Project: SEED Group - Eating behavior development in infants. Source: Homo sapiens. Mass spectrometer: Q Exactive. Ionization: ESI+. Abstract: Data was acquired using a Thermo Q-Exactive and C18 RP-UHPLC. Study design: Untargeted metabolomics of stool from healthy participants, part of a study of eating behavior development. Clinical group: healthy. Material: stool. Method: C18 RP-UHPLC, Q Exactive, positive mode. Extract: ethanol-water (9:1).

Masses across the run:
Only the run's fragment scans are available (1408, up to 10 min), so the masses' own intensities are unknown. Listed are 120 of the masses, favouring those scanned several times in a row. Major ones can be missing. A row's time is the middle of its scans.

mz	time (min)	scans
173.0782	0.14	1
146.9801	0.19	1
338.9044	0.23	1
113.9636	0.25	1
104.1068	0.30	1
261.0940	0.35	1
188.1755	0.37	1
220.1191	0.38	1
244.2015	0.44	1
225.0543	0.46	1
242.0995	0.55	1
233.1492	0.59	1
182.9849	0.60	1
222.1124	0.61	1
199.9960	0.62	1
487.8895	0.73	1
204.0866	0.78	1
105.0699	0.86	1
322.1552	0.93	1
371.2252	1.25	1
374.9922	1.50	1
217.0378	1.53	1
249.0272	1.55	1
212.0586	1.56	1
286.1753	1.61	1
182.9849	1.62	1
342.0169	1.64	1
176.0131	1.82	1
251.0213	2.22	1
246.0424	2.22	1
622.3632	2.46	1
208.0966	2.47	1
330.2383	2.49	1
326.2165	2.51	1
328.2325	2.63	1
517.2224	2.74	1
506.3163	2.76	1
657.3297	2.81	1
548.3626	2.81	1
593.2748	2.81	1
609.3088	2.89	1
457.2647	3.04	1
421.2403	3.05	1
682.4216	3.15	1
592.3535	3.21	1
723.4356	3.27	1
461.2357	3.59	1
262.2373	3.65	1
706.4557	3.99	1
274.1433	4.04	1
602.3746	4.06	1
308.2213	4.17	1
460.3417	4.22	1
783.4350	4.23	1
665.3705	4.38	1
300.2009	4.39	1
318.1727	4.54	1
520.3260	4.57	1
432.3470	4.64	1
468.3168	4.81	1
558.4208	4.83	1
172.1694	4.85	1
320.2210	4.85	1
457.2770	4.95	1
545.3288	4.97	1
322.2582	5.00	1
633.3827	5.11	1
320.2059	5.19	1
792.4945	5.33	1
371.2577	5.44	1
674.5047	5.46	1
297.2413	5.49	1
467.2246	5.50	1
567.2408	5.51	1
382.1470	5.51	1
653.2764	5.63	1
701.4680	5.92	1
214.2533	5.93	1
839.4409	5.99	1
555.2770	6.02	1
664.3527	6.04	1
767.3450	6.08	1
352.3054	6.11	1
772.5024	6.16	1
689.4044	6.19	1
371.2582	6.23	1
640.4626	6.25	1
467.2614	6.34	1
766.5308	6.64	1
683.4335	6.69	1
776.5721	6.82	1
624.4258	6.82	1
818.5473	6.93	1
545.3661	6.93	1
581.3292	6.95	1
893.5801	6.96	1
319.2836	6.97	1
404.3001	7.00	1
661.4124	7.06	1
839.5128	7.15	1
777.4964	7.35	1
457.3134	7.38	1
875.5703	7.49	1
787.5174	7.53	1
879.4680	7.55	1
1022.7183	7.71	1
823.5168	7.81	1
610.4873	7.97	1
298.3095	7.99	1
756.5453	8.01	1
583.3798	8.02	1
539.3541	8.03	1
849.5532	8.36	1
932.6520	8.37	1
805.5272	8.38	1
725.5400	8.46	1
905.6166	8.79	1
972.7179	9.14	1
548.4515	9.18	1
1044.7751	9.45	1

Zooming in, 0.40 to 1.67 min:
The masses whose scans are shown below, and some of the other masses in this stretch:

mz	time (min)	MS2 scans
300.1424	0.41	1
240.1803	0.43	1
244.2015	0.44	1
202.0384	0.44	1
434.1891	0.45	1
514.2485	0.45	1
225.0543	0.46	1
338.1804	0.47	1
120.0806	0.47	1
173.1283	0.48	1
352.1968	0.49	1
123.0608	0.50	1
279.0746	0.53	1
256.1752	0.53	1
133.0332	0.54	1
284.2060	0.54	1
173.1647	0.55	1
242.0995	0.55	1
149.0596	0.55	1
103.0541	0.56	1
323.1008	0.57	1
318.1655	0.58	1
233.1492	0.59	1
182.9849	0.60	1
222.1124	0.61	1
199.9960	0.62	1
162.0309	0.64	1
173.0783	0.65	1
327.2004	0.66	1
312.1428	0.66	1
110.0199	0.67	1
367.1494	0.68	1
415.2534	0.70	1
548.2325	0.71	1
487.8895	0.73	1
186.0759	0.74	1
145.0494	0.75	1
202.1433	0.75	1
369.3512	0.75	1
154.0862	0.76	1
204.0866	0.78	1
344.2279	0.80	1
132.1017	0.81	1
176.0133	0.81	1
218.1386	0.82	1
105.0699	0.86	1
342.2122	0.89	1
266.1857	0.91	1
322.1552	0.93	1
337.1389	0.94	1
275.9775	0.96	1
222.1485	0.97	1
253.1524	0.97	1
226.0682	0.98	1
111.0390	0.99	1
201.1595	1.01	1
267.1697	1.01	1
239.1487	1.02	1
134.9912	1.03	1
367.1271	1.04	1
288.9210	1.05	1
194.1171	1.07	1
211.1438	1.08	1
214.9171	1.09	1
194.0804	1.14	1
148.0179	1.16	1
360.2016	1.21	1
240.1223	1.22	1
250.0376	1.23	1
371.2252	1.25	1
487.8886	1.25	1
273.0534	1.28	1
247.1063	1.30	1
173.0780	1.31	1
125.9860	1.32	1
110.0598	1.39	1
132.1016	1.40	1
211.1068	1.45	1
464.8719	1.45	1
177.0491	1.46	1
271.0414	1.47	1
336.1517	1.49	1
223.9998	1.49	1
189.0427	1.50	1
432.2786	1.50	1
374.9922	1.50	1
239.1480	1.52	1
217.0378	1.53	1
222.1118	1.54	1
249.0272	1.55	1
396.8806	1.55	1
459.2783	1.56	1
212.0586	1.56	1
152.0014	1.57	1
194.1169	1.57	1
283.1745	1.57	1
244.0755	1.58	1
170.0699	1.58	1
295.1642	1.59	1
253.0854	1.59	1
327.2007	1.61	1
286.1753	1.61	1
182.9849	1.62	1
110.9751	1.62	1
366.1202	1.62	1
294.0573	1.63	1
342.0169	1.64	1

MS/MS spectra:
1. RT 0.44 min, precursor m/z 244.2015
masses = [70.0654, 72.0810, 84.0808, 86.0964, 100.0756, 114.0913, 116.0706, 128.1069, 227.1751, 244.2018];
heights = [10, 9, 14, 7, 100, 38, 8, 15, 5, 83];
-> Ion C12H26N3O2+, likely [M+H]+ of C12H25N3O2; structure open. Confidence 0.96. Class: Carboxylic acids and derivatives.
Assigned peaks:
70.0654 = C4H8N+ (C8H18N2O2 lost)
72.0810 = C4H10N+ (C8H16N2O2 lost)
84.0808 = C5H10N+ (C7H16N2O2 lost)
86.0964 = C5H12N+ (C7H14N2O2 lost)
100.0756 = C5H10NO+ (C7H16N2O lost)
114.0913 = C6H12NO+ (C6H14N2O lost)
116.0706 = C5H10NO2+ (C7H16N2 lost)
128.1069 = C7H14NO+ (C5H12N2O lost)
227.1751 = C12H23N2O2+ (NH3 lost)
244.2018 = C12H26N3O2+ (precursor)
Ranked candidates for C12H25N3O2 [M+H]+:
17% CCC(=O)NCCCCNCCCNC(C)=O (in silico)
4% CCC(=O)NCCCNCCCCNC(C)=O (in silico)
79% none of these

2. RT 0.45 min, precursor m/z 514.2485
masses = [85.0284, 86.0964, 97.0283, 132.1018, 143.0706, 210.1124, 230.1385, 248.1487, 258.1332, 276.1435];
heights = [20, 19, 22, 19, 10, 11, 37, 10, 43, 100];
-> Precursor ion composition C21H40NO13+; no structure assigned.
Assigned peaks:
85.0284 = C4H5O2+
86.0964 = C5H12N+
97.0283 = C5H5O2+
132.1018 = C6H14NO2+
143.0706 = C7H11O3+
210.1124 = C11H16NO3+
230.1385 = C11H20NO4+
248.1487 = C11H22NO5+
258.1332 = C12H20NO5+
276.1435 = C12H22NO6+

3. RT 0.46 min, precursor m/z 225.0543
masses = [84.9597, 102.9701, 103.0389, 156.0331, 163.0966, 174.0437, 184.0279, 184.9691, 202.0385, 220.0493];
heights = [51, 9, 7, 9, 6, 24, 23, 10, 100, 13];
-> Probably not a sample metabolite as such: calcium adduct ion, CaC8H13N2O3+. Confidence 0.78.

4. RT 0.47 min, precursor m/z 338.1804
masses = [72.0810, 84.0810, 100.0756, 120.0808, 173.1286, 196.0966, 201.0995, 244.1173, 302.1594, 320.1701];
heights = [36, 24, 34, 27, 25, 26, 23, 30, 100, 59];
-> Ion formula probably C14H28NO8+. Confidence 0.59.
Assigned peaks:
72.0810 = C4H10N+
84.0810 = C5H10N+
100.0756 = C5H10NO+
120.0808 = C8H10N+
244.1173 = C11H18NO5+
302.1594 = C14H24NO6+ (2 H2O lost)
320.1701 = C14H26NO7+ (H2O lost)
Ranked candidates for C14H27NO8 [M+H]+:
31% CC(C)N(CC(=O)OCC(O)C(O)C(O)C(O)C(=O)O)C(C)C
4% CC1CC(O)C(O)C(O)C1NC1CC(O)(CO)C(O)C(O)C1O
3% COC1OC(C)C(NC2C(O)C(O)C(O)C(CO)C2O)CC1O
62% none of these

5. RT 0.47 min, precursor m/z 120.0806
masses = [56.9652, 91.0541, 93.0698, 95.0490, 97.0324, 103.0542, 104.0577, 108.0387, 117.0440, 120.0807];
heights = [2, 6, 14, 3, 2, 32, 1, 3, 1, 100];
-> Composition C8H10N+; not identified further. Confidence 1.00.
Assigned peaks:
91.0541 = C7H7+ (CH3N lost)
93.0698 = C7H9+ (HCN lost)
103.0542 = C8H7+ (NH3 lost)
120.0807 = C8H10N+ (precursor)

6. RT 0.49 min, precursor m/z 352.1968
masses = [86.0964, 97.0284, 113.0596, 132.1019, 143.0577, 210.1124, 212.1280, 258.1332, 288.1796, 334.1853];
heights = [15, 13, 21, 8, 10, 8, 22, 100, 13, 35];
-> Ion C15H30NO8+, likely [M+H]+ of C15H29NO8; structure open. Confidence 0.90. Class: Carboxylic acids and derivatives.
Assigned peaks:
86.0964 = C5H12N+
97.0284 = C5H5O2+
113.0596 = C6H9O2+
132.1019 = C6H14NO2+
258.1332 = C12H20NO5+
288.1796 = C14H26NO5+ (CH2O2 + H2O lost)
334.1853 = C15H28NO7+ (H2O lost)

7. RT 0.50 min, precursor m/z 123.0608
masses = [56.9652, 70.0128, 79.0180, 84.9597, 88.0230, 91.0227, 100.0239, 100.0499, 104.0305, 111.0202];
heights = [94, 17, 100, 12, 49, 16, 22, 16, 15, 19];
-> Losses from the precursor: H2O + NH3 to 88.0230.

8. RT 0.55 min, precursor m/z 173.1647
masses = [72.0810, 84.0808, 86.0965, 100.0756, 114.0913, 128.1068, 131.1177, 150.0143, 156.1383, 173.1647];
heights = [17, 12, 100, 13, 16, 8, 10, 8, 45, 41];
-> Ion C9H21N2O+, likely [M+H]+ of C9H20N2O; structure open. Confidence 0.95. Class: Carboximidic acids and derivatives.
Assigned peaks:
72.0810 = C4H10N+ (C5H11NO lost)
84.0808 = C5H10N+ (C4H11NO lost)
86.0965 = C5H12N+ (C4H9NO lost)
100.0756 = C5H10NO+ (C4H11N lost)
114.0913 = C6H12NO+ (C3H9N lost)
128.1068 = C7H14NO+ (C2H7N lost)
131.1177 = C6H15N2O+ (C3H6 lost)
156.1383 = C9H18NO+ (NH3 lost)
173.1647 = C9H21N2O+ (precursor)

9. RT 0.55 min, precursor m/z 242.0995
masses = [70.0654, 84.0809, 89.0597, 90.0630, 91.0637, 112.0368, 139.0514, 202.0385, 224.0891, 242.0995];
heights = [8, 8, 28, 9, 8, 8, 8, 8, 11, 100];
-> Ion C9H17NNaO5+, likely [M+Na]+ of C9H17NO5; structure open. Confidence 0.97.
Assigned peaks:
70.0654 = C4H8N+ (C5H9NaO5 lost)
84.0809 = C5H10N+ (C4H7NaO5 lost)
89.0597 = C4H9O2+ (C5H8NNaO3 lost)
112.0368 = C3H7NNaO2+ (C6H10O3 lost)
224.0891 = C9H15NNaO4+ (H2O lost)
242.0995 = C9H17NNaO5+ (precursor)
Ranked candidates for C9H17NO5 [M+Na]+:
28% pantothenic acid, CC(C)(CO)C(O)C(=O)NCCC(=O)O
72% none of these

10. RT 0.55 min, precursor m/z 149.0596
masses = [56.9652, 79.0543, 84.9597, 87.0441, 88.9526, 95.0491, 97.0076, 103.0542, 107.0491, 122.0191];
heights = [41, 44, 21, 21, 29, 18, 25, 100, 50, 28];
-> Composition C9H9O2+; not identified further. Confidence 1.00.
Assigned peaks:
79.0543 = C6H7+ (C3H2O2 lost)
95.0491 = C6H7O+ (C3H2O lost)
103.0542 = C8H7+ (CH2O2 lost)
107.0491 = C7H7O+ (C2H2O lost)
Ranked candidates for C9H8O2 [M+H]+:
7% 3-Isochromanone, O=C1Cc2ccccc2CO1
3% Cinnamic acid, O=C(O)C=Cc1ccccc1
90% none of these

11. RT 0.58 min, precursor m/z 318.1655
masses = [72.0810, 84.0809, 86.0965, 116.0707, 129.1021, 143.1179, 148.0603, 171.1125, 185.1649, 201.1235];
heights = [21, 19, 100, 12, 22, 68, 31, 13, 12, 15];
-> Ion C13H24N3O6+, likely [M+H]+ of C13H23N3O6; structure open. Confidence 0.97. Class: Polypeptides.
Assigned peaks:
72.0810 = C4H10N+
84.0809 = C5H10N+
86.0965 = C5H12N+
116.0707 = C5H10NO2+
129.1021 = C6H13N2O+ (C7H11NO5 lost)
143.1179 = C7H15N2O+ (C6H9NO5 lost)
148.0603 = C5H10NO4+ (C8H14N2O2 lost)
171.1125 = C8H15N2O2+ (C5H9NO4 lost)
185.1649 = C10H21N2O+ (C3H3NO5 lost)
201.1235 = C9H17N2O3+ (C4H7NO3 lost)

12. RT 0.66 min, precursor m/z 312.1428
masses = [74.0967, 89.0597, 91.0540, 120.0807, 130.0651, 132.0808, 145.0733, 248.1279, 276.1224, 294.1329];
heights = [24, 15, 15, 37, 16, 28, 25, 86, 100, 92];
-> Ion C15H22NO6+, likely [M+H]+ of C15H21NO6; structure open. Confidence 0.97.
Assigned peaks:
74.0967 = C4H12N+
89.0597 = C4H9O2+
91.0540 = C7H7+
120.0807 = C8H10N+ (C7H12O6 lost)
130.0651 = C9H8N+ (C6H14O6 lost)
132.0808 = C9H10N+ (C6H12O6 lost)
248.1279 = C14H18NO3+ (CH2O2 + H2O lost)
276.1224 = C15H18NO4+ (2 H2O lost)
294.1329 = C15H20NO5+ (H2O lost)
Ranked candidates for C15H21NO6 [M+H]+:
13% CC1OC(O)(CNC(Cc2ccccc2)C(=O)O)C(O)C1O (in silico)
87% none of these

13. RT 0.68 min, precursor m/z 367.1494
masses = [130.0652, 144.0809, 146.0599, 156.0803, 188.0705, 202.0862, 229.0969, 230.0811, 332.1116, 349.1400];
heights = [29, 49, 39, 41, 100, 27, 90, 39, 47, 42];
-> Formula C17H22N2O7, ion [M+H]+. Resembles 1-beta-D-Glucopyranosyl-L-tryptophan (NC(Cc1cn(C2OC(CO)C(O)C(O)C2O)c2ccccc12)C(=O)O) but not peak for peak; possibly an isomer. Compound class: Nucleoside and nucleotide analogues.
Assigned peaks:
130.0652 = C9H8N+
144.0809 = C10H10N+
146.0599 = C9H8NO+
156.0803 = C11H10N+
188.0705 = C11H10NO2+ (C6H13NO5 lost)
202.0862 = C12H12NO2+ (C5H11NO5 lost)
229.0969 = C13H13N2O2+ (C4H10O5 lost)
230.0811 = C13H12NO3+ (C4H11NO4 lost)
332.1116 = C17H18NO6+ (H2O + NH3 lost)

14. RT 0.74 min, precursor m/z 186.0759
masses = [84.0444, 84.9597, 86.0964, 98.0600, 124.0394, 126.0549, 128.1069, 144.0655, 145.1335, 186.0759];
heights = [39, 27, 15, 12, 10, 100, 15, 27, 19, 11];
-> Composition C8H12NO4+; not identified further. Confidence 1.00.
Assigned peaks:
84.0444 = C4H6NO+ (C4H6O3 lost)
86.0964 = C5H12N+ (C3O4 lost)
98.0600 = C5H8NO+ (C3H4O3 lost)
124.0394 = C6H6NO2+ (C2H6O2 lost)
126.0549 = C6H8NO2+ (C2H4O2 lost)
144.0655 = C6H10NO3+ (C2H2O lost)
186.0759 = C8H12NO4+ (precursor)
Ranked candidates for C8H13NO5 [M+H-H2O]+:
17% CC(=O)NC1C2OCC(O2)C(O)C1O
83% none of these

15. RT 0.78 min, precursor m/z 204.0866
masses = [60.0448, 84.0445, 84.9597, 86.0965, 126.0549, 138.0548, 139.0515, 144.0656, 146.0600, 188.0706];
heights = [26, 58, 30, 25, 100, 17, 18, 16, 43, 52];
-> Composition C8H14NO5+; not identified further. Confidence 0.99.
Assigned peaks:
60.0448 = C2H6NO+ (C6H8O4 lost)
84.0445 = C4H6NO+ (C4H8O4 lost)
86.0965 = C5H12N+ (C3H2O5 lost)
126.0549 = C6H8NO2+ (C2H6O3 lost)
138.0548 = C7H8NO2+
144.0656 = C6H10NO3+ (C2H4O2 lost)

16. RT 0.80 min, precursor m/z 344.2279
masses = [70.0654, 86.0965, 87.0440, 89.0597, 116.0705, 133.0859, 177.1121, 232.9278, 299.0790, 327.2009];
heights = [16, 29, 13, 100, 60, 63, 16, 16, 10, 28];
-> Composition C14H34NO8+; not identified further. Confidence 0.94.
Assigned peaks:
87.0440 = C4H7O2+
89.0597 = C4H9O2+
177.1121 = C8H17O4+
327.2009 = C14H31O8+ (NH3 lost)

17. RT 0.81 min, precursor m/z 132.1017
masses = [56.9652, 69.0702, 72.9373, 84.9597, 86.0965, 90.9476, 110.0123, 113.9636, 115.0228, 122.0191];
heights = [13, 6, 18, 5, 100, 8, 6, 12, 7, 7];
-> Ion C6H14NO2+, likely [M+H]+ of C6H13NO2; structure open. Confidence 0.95. Class: Carboxylic acids and derivatives.
Assigned peaks:
69.0702 = C5H9+ (CH5NO2 lost)
86.0965 = C5H12N+ (CH2O2 lost)
Ranked candidates for C6H13NO2 [M+H]+:
25% Leucine, CC(C)CC(N)C(=O)O
12% Isoleucine, CCC(C)C(N)C(=O)O
5% Norleucine, CCCCC(N)C(=O)O
58% none of these

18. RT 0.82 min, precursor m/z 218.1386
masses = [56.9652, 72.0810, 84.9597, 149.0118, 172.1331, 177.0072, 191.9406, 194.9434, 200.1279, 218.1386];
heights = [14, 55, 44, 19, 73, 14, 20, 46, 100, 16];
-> Composition C10H20NO4+; not identified further. Confidence 1.00.
Assigned peaks:
72.0810 = C4H10N+ (C6H10O4 lost)
172.1331 = C9H18NO2+ (CH2O2 lost)
200.1279 = C10H18NO3+ (H2O lost)
218.1386 = C10H20NO4+ (precursor)

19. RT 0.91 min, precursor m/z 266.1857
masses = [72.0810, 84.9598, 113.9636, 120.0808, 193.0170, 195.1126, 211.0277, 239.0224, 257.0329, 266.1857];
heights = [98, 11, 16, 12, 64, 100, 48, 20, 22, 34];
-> Ion formula probably C14H24N3O2+. This ion alone may not settle the call. Confidence 0.68.
Assigned peaks:
72.0810 = C4H10N+ (C10H14N2O2 lost)
120.0808 = C8H10N+ (C6H14N2O2 lost)
195.1126 = C10H15N2O2+ (C4H9N lost)
266.1857 = C14H24N3O2+ (precursor)

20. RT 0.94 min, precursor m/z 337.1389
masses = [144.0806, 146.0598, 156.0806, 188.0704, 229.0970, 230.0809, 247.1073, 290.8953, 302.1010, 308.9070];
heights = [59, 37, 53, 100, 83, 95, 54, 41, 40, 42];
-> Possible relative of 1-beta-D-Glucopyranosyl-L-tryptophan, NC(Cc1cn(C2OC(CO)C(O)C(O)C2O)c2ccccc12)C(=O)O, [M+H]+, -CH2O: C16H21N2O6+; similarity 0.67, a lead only. Formula candidates: C16H21N2O6+ 0.85. Top candidate: [M+H]+ of C16H20N2O6. Under C16H21N2O6+: fragment formulas: 302.1010 C16H16NO5+, 247.1073 C13H15N2O3+, 230.0809 C13H12NO3+, 229.0970 C13H13N2O2+, 188.0704 C11H10NO2+, 156.0806 C11H10N+, 146.0598 C9H8NO+, 144.0806 C10H10N+. Losses from the precursor: H2O + NH3 to 302.1010.

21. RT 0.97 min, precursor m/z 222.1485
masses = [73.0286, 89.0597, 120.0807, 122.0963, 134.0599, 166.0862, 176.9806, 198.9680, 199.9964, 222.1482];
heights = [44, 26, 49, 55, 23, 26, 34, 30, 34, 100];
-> Composition C13H20NO2+; not identified further. Confidence 0.91.
Assigned peaks:
73.0286 = C3H5O2+ (C10H15N lost)
120.0807 = C8H10N+ (C5H10O2 lost)
122.0963 = C8H12N+ (C5H8O2 lost)
134.0599 = C8H8NO+ (C5H12O lost)
166.0862 = C9H12NO2+ (C4H8 lost)
222.1482 = C13H20NO2+ (precursor)

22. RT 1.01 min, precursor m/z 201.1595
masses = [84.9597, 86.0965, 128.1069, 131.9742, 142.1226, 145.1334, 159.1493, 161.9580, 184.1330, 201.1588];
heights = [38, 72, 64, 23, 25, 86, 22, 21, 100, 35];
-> Ion C10H21N2O2+, likely [M+H]+ of C10H20N2O2; structure open. Confidence 0.90. Class: Carboxylic acids and derivatives.
Assigned peaks:
86.0965 = C5H12N+ (C5H9NO2 lost)
128.1069 = C7H14NO+ (C3H7NO lost)
142.1226 = C8H16NO+ (C2H5NO lost)
145.1334 = C7H17N2O+ (C3H4O lost)
159.1493 = C8H19N2O+ (C2H2O lost)
184.1330 = C10H18NO2+ (NH3 lost)
201.1588 = C10H21N2O2+ (precursor)
Ranked candidates for C10H20N2O2 [M+H]+:
11% CCC(=O)NCCCCCNC(C)=O (in silico)
89% none of these

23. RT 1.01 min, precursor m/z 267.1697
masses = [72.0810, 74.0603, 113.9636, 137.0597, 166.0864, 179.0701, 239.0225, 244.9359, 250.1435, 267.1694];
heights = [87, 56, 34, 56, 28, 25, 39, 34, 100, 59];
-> Ion C14H23N2O3+, likely [M+H]+ of C14H22N2O3; structure open. Confidence 0.96. Class: Phenols.
Assigned peaks:
72.0810 = C4H10N+ (C10H13NO3 lost)
74.0603 = C3H8NO+ (C11H15NO2 lost)
137.0597 = C8H9O2+ (C6H14N2O lost)
166.0864 = C9H12NO2+ (C5H11NO lost)
179.0701 = C10H11O3+ (C4H12N2 lost)
250.1435 = C14H20NO3+ (NH3 lost)
267.1694 = C14H23N2O3+ (precursor)
Ranked candidates for C14H22N2O3 [M+H]+:
46% COc1cc(CCC(=O)NCCCCN)ccc1O
4% COc1ccc(CCC(=O)NCCCCN)cc1O (in silico)
50% none of these

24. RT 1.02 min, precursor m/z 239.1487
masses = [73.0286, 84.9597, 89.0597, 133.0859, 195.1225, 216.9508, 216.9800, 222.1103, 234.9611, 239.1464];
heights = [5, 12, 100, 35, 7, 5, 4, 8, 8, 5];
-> Composition C10H23O6+; not identified further. Confidence 1.00. Class: Organooxygen compounds.
Assigned peaks:
73.0286 = C3H5O2+
89.0597 = C4H9O2+ (C6H14O4 lost)
195.1225 = C8H19O5+ (C2H4O lost)
239.1464 = C10H23O6+ (precursor)

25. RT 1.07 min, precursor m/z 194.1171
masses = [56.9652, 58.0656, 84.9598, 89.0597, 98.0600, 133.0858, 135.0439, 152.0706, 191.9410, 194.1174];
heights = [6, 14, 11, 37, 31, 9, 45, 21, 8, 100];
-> Composition C11H16NO2+; not identified further. Confidence 0.99.
Assigned peaks:
58.0656 = C3H8N+ (C8H8O2 lost)
98.0600 = C5H8NO+ (C6H8O lost)
135.0439 = C8H7O2+ (C3H9N lost)
152.0706 = C8H10NO2+ (C3H6 lost)
194.1174 = C11H16NO2+ (precursor)
Ranked candidates for C11H16NO2 [M]+:
6% C[N+](C)(C)CC(=O)c1ccc(O)cc1 (in silico)
4% (4-carboxyphenyl)methyl-trimethylazanium, C[N+](C)(C)Cc1ccc(C(=O)O)cc1
90% none of these

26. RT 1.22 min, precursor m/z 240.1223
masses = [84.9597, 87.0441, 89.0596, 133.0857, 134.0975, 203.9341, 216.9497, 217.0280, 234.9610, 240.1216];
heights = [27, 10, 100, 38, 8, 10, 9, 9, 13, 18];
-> Ion formula probably C12H18NO4+. This scan alone may not settle the call. Confidence 0.73.
Assigned peaks:
87.0441 = C4H7O2+ (C8H11NO2 lost)
89.0596 = C4H9O2+ (C8H9NO2 lost)
240.1216 = C12H18NO4+ (precursor)

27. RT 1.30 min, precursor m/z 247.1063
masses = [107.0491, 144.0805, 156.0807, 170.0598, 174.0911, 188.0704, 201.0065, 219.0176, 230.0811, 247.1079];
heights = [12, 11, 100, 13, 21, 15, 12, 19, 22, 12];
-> Ion C13H15N2O3+, likely [M+H]+ of C13H14N2O3; structure open. Confidence 0.90.
Assigned peaks:
107.0491 = C7H7O+ (C6H8N2O2 lost)
144.0805 = C10H10N+ (C3H5NO3 lost)
156.0807 = C11H10N+ (C2H5NO3 lost)
170.0598 = C11H8NO+ (C2H7NO2 lost)
174.0911 = C11H12NO+ (C2H3NO2 lost)
188.0704 = C11H10NO2+ (C2H5NO lost)
230.0811 = C13H12NO3+ (NH3 lost)
247.1079 = C13H15N2O3+ (precursor)
Ranked candidates for C13H14N2O3 [M+H]+:
43% O=C(O)C1Cc2c([nH]c3ccccc23)C(CO)N1
4% 2-amino-5-(1H-indol-3-yl)-4-oxopentanoic acid, NC(CC(=O)Cc1c[nH]c2ccccc12)C(=O)O
53% none of these

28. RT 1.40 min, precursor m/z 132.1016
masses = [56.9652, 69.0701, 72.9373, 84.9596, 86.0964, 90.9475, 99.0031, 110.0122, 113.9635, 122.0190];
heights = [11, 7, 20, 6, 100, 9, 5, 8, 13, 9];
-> Ion C6H14NO2+, likely [M+H]+ of C6H13NO2; structure open. Confidence 0.97.
Assigned peaks:
69.0701 = C5H9+ (CH5NO2 lost)
86.0964 = C5H12N+ (CH2O2 lost)
Ranked candidates for C6H13NO2 [M+H]+:
25% Leucine, CC(C)CC(N)C(=O)O
12% Isoleucine, CCC(C)C(N)C(=O)O
5% Norleucine, CCCCC(N)C(=O)O
58% none of these

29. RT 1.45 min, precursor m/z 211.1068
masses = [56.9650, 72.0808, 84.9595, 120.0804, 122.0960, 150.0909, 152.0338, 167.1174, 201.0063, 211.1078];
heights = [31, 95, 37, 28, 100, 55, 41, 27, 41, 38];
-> Ion C10H15N2O3+, likely [M+H]+ of C10H14N2O3; structure open. Confidence 0.82.
Assigned peaks:
72.0808 = C4H10N+ (C6H5NO3 lost)
120.0804 = C8H10N+ (C2H5NO3 lost)
122.0960 = C8H12N+ (C2H3NO3 lost)
150.0909 = C9H12NO+ (CH3NO2 lost)
152.0338 = C7H6NO3+ (C3H9N lost)
167.1174 = C9H15N2O+ (CO2 lost)
211.1078 = C10H15N2O3+ (precursor)

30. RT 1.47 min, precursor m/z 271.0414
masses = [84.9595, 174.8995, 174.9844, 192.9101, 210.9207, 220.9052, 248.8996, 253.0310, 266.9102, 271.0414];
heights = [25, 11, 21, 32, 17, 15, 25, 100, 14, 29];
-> Ion C9H12NaO8+, likely [M+Na]+ of C9H12O8; structure open.

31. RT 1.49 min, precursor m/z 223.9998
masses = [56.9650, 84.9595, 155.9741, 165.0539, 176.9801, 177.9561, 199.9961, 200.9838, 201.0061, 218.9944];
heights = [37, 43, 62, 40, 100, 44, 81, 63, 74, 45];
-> Likely inorganic or metal-containing ion. Confidence 0.80.

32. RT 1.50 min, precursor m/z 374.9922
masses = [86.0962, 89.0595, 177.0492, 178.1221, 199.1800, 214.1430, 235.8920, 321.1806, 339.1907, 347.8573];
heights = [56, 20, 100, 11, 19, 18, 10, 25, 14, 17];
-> Formula candidates: C12H15BrF2KN2O2+ 0.50. By mass alone: 89.0595 C4H9O2+, 86.0962 C5H12N+. Commonly read as 89.0595 (polyethylene glycol unit), 86.0962 (leucine or isoleucine immonium), though other structures fit.

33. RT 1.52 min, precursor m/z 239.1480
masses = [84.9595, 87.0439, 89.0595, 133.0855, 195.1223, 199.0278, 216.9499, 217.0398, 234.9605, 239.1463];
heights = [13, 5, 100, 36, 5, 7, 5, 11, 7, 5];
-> Composition C10H23O6+; not identified further. Confidence 1.00. Class: Organooxygen compounds. May be an in-source fragment.
Assigned peaks:
87.0439 = C4H7O2+
89.0595 = C4H9O2+ (C6H14O4 lost)
195.1223 = C8H19O5+ (C2H4O lost)
239.1463 = C10H23O6+ (precursor)

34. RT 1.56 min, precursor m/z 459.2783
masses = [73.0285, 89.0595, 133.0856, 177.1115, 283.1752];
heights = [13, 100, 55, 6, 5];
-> decaethylene glycol, OCCOCCOCCOCCOCCOCCOCCOCCOCCOCCO; C20H42O11, [M+H]+. No standard was run. Confidence 0.91. Class: Organooxygen compounds.
Assigned peaks:
73.0285 = C3H5O2+
89.0595 = C4H9O2+ (*CCOCCO)
177.1115 = C8H17O4+ (*CCOCCOCCOCCO)
283.1752 = C12H27O7+ (*OCCOCCOCCOCCOCCOCCO)
Ranked candidates for C20H42O11 [M+H]+:
91% decaethylene glycol, OCCOCCOCCOCCOCCOCCOCCOCCOCCOCCO
9% none of these

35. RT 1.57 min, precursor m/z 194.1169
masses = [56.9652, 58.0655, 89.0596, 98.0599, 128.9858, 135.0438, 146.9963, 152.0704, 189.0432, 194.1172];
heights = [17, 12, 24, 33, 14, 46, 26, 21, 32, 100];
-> Ion C11H16NO2+, likely [M+H]+ of C11H15NO2; structure open. Confidence 0.80.
Assigned peaks:
58.0655 = C3H8N+ (C8H8O2 lost)
98.0599 = C5H8NO+ (C6H8O lost)
135.0438 = C8H7O2+ (C3H9N lost)
152.0704 = C8H10NO2+ (C3H6 lost)
194.1172 = C11H16NO2+ (precursor)

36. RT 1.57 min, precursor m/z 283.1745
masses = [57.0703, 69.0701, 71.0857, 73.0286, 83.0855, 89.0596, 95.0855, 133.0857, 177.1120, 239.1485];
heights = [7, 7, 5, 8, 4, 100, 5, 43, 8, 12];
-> Formula C12H26O7, ion [M+H]+. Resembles Hexaethylene glycol (OCCOCCOCCOCCOCCOCCO) but not peak for peak; possibly an isomer. Compound class: Organic oxygen compounds / Organooxygen compounds.
Assigned peaks:
89.0596 = C4H9O2+ (C8H18O5 lost)
177.1120 = C8H17O4+ (C4H10O3 lost)
239.1485 = C10H23O6+ (C2H4O lost)

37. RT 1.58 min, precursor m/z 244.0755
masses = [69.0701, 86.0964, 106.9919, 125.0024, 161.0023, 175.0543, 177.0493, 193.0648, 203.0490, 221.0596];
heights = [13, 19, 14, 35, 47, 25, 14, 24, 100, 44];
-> By mass alone: 86.0964 C5H12N+, 69.0701 C5H9+. Commonly read as 86.0964 (leucine or isoleucine immonium), though other structures fit.

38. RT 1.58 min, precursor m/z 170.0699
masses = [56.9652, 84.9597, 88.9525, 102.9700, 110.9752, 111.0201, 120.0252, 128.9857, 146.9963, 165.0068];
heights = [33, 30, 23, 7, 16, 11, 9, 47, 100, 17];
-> Unassigned.

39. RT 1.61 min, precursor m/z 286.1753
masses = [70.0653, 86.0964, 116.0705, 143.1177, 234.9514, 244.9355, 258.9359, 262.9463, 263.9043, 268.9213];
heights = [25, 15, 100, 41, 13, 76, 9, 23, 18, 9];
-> Ion C13H24N3O4+, likely [M+H]+ of C13H23N3O4; structure open. Confidence 0.93. Class: Carboxylic acids and derivatives.
Assigned peaks:
70.0653 = C4H8N+
86.0964 = C5H12N+
116.0705 = C5H10NO2+ (C8H14N2O2 lost)
143.1177 = C7H15N2O+ (C6H9NO3 lost)
Ranked candidates for C13H23N3O4 [M+H]+:
14% Gly-Leu-Pro, CC(C)CC(NC(=O)CN)C(=O)N1CCCC1C(=O)O
11% CC(C)CC(N)C(=O)NCC(=O)N1CCCC1C(=O)O
11% Gly-Ile-Pro, CCC(C)C(NC(=O)CN)C(=O)N1CCCC1C(=O)O
7% Ile-Gly-Pro, CCC(C)C(N)C(=O)NCC(=O)N1CCCC1C(=O)O
6% Val-Ala-Pro, CC(NC(=O)C(N)C(C)C)C(=O)N1CCCC1C(=O)O
51% none of these

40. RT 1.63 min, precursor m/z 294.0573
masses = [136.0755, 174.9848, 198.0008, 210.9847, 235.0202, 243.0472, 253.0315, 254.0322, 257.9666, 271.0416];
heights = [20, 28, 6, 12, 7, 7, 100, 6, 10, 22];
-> Formula candidates: C17H12NO2S+ 0.39. By mass alone: 136.0755 C8H10NO+. Commonly read as 136.0755 (tyrosine immonium), though other structures fit.

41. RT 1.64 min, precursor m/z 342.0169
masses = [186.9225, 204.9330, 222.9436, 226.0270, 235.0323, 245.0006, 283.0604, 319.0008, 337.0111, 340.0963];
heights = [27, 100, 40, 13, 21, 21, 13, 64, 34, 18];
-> Unknown.

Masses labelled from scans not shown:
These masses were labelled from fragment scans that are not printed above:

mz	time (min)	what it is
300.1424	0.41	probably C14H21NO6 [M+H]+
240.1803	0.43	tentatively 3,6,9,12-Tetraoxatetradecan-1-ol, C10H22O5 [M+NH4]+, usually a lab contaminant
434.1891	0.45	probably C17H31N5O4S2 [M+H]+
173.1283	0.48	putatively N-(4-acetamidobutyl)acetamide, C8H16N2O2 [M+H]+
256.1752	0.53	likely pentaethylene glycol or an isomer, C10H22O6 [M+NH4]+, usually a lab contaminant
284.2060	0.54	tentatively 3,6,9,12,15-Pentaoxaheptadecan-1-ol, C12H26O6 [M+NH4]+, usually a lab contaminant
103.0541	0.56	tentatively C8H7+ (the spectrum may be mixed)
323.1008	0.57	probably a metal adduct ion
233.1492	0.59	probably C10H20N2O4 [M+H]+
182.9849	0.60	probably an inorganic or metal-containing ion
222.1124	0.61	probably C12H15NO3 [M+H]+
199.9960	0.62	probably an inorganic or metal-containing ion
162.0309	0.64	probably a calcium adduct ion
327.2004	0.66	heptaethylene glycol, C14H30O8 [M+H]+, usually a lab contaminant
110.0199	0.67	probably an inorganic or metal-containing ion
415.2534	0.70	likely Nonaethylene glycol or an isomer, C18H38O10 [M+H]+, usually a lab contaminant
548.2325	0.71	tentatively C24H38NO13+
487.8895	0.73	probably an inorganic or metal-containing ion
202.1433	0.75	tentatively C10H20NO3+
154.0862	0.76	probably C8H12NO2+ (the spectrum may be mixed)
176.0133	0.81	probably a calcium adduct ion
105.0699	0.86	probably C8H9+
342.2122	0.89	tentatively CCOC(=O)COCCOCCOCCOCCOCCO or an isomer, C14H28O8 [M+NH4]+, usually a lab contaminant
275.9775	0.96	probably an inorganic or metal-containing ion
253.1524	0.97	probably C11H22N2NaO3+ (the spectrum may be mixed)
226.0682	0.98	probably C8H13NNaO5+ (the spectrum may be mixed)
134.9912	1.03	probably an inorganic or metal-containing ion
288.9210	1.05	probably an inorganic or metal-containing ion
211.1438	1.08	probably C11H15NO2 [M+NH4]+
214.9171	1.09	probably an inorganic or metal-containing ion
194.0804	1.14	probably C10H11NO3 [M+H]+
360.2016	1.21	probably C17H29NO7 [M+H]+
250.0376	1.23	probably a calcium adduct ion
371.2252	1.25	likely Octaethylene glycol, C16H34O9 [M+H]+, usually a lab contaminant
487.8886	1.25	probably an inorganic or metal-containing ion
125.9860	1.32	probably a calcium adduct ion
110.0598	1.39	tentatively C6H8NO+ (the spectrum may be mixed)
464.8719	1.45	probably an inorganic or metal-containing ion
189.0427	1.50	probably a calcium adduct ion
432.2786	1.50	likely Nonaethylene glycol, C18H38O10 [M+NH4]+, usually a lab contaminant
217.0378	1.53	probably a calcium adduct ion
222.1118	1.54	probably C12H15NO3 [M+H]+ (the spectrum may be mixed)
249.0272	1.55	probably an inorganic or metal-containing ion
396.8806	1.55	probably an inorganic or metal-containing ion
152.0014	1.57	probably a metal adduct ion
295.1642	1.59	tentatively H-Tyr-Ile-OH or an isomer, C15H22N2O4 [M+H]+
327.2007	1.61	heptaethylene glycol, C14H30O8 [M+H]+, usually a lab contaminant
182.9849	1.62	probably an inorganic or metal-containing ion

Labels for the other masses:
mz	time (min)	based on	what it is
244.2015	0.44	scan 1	probably C12H25N3O2 [M+H]+
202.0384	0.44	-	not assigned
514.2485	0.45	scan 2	C21H40NO13+
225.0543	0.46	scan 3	probably a calcium adduct ion
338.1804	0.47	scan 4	tentatively C14H28NO8+
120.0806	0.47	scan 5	C8H10N+
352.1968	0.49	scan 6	probably C15H29NO8 [M+H]+
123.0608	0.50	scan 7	not assigned
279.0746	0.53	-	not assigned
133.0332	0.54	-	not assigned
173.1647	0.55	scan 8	probably C9H20N2O [M+H]+
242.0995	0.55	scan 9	probably C9H17NO5 [M+Na]+
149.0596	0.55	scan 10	C9H9O2+
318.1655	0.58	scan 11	probably C13H23N3O6 [M+H]+
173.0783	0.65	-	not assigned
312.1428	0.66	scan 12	probably C15H21NO6 [M+H]+
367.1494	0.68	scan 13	tentatively 1-beta-D-Glucopyranosyl-L-tryptophan or an isomer, C17H22N2O7 [M+H]+
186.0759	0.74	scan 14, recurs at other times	C8H12NO4+ (perhaps background, or a peak's tail)
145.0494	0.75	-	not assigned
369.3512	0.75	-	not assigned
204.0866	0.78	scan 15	C8H14NO5+
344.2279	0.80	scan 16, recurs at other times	C14H34NO8+ (perhaps background, or a peak's tail)
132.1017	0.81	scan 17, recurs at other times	probably C6H13NO2 [M+H]+ (perhaps background, or a peak's tail)
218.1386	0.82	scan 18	C10H20NO4+
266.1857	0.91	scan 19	tentatively C14H24N3O2+
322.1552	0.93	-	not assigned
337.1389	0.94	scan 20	not assigned
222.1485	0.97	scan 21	C13H20NO2+
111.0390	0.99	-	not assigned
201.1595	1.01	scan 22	probably C10H20N2O2 [M+H]+
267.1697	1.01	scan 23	probably C14H22N2O3 [M+H]+
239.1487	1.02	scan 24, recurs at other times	C10H23O6+ (perhaps background, or a peak's tail)
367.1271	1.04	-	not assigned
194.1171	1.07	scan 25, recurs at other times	C11H16NO2+ (perhaps background, or a peak's tail)
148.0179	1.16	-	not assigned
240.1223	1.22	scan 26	tentatively C12H18NO4+
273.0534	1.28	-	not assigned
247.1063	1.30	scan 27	probably C13H14N2O3 [M+H]+
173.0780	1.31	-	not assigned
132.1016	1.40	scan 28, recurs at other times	probably C6H13NO2 [M+H]+ (perhaps background, or a peak's tail)
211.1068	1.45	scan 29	probably C10H14N2O3 [M+H]+
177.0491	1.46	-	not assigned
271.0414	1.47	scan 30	probably C9H12O8 [M+Na]+
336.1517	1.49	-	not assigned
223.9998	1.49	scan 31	probably an inorganic or metal-containing ion
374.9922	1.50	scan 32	not assigned
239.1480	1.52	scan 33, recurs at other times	C10H23O6+ (perhaps background, or a peak's tail)
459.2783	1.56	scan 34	decaethylene glycol, C20H42O11 [M+H]+, usually a lab contaminant
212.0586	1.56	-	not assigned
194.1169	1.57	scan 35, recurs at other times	probably C11H15NO2 [M+H]+ (perhaps background, or a peak's tail)
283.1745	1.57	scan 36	tentatively Hexaethylene glycol or an isomer, C12H26O7 [M+H]+, usually a lab contaminant
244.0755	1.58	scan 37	not assigned
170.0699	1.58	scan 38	not assigned
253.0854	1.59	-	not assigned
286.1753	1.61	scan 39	probably C13H23N3O4 [M+H]+
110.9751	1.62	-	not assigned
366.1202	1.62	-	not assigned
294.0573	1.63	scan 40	not assigned
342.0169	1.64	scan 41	not assigned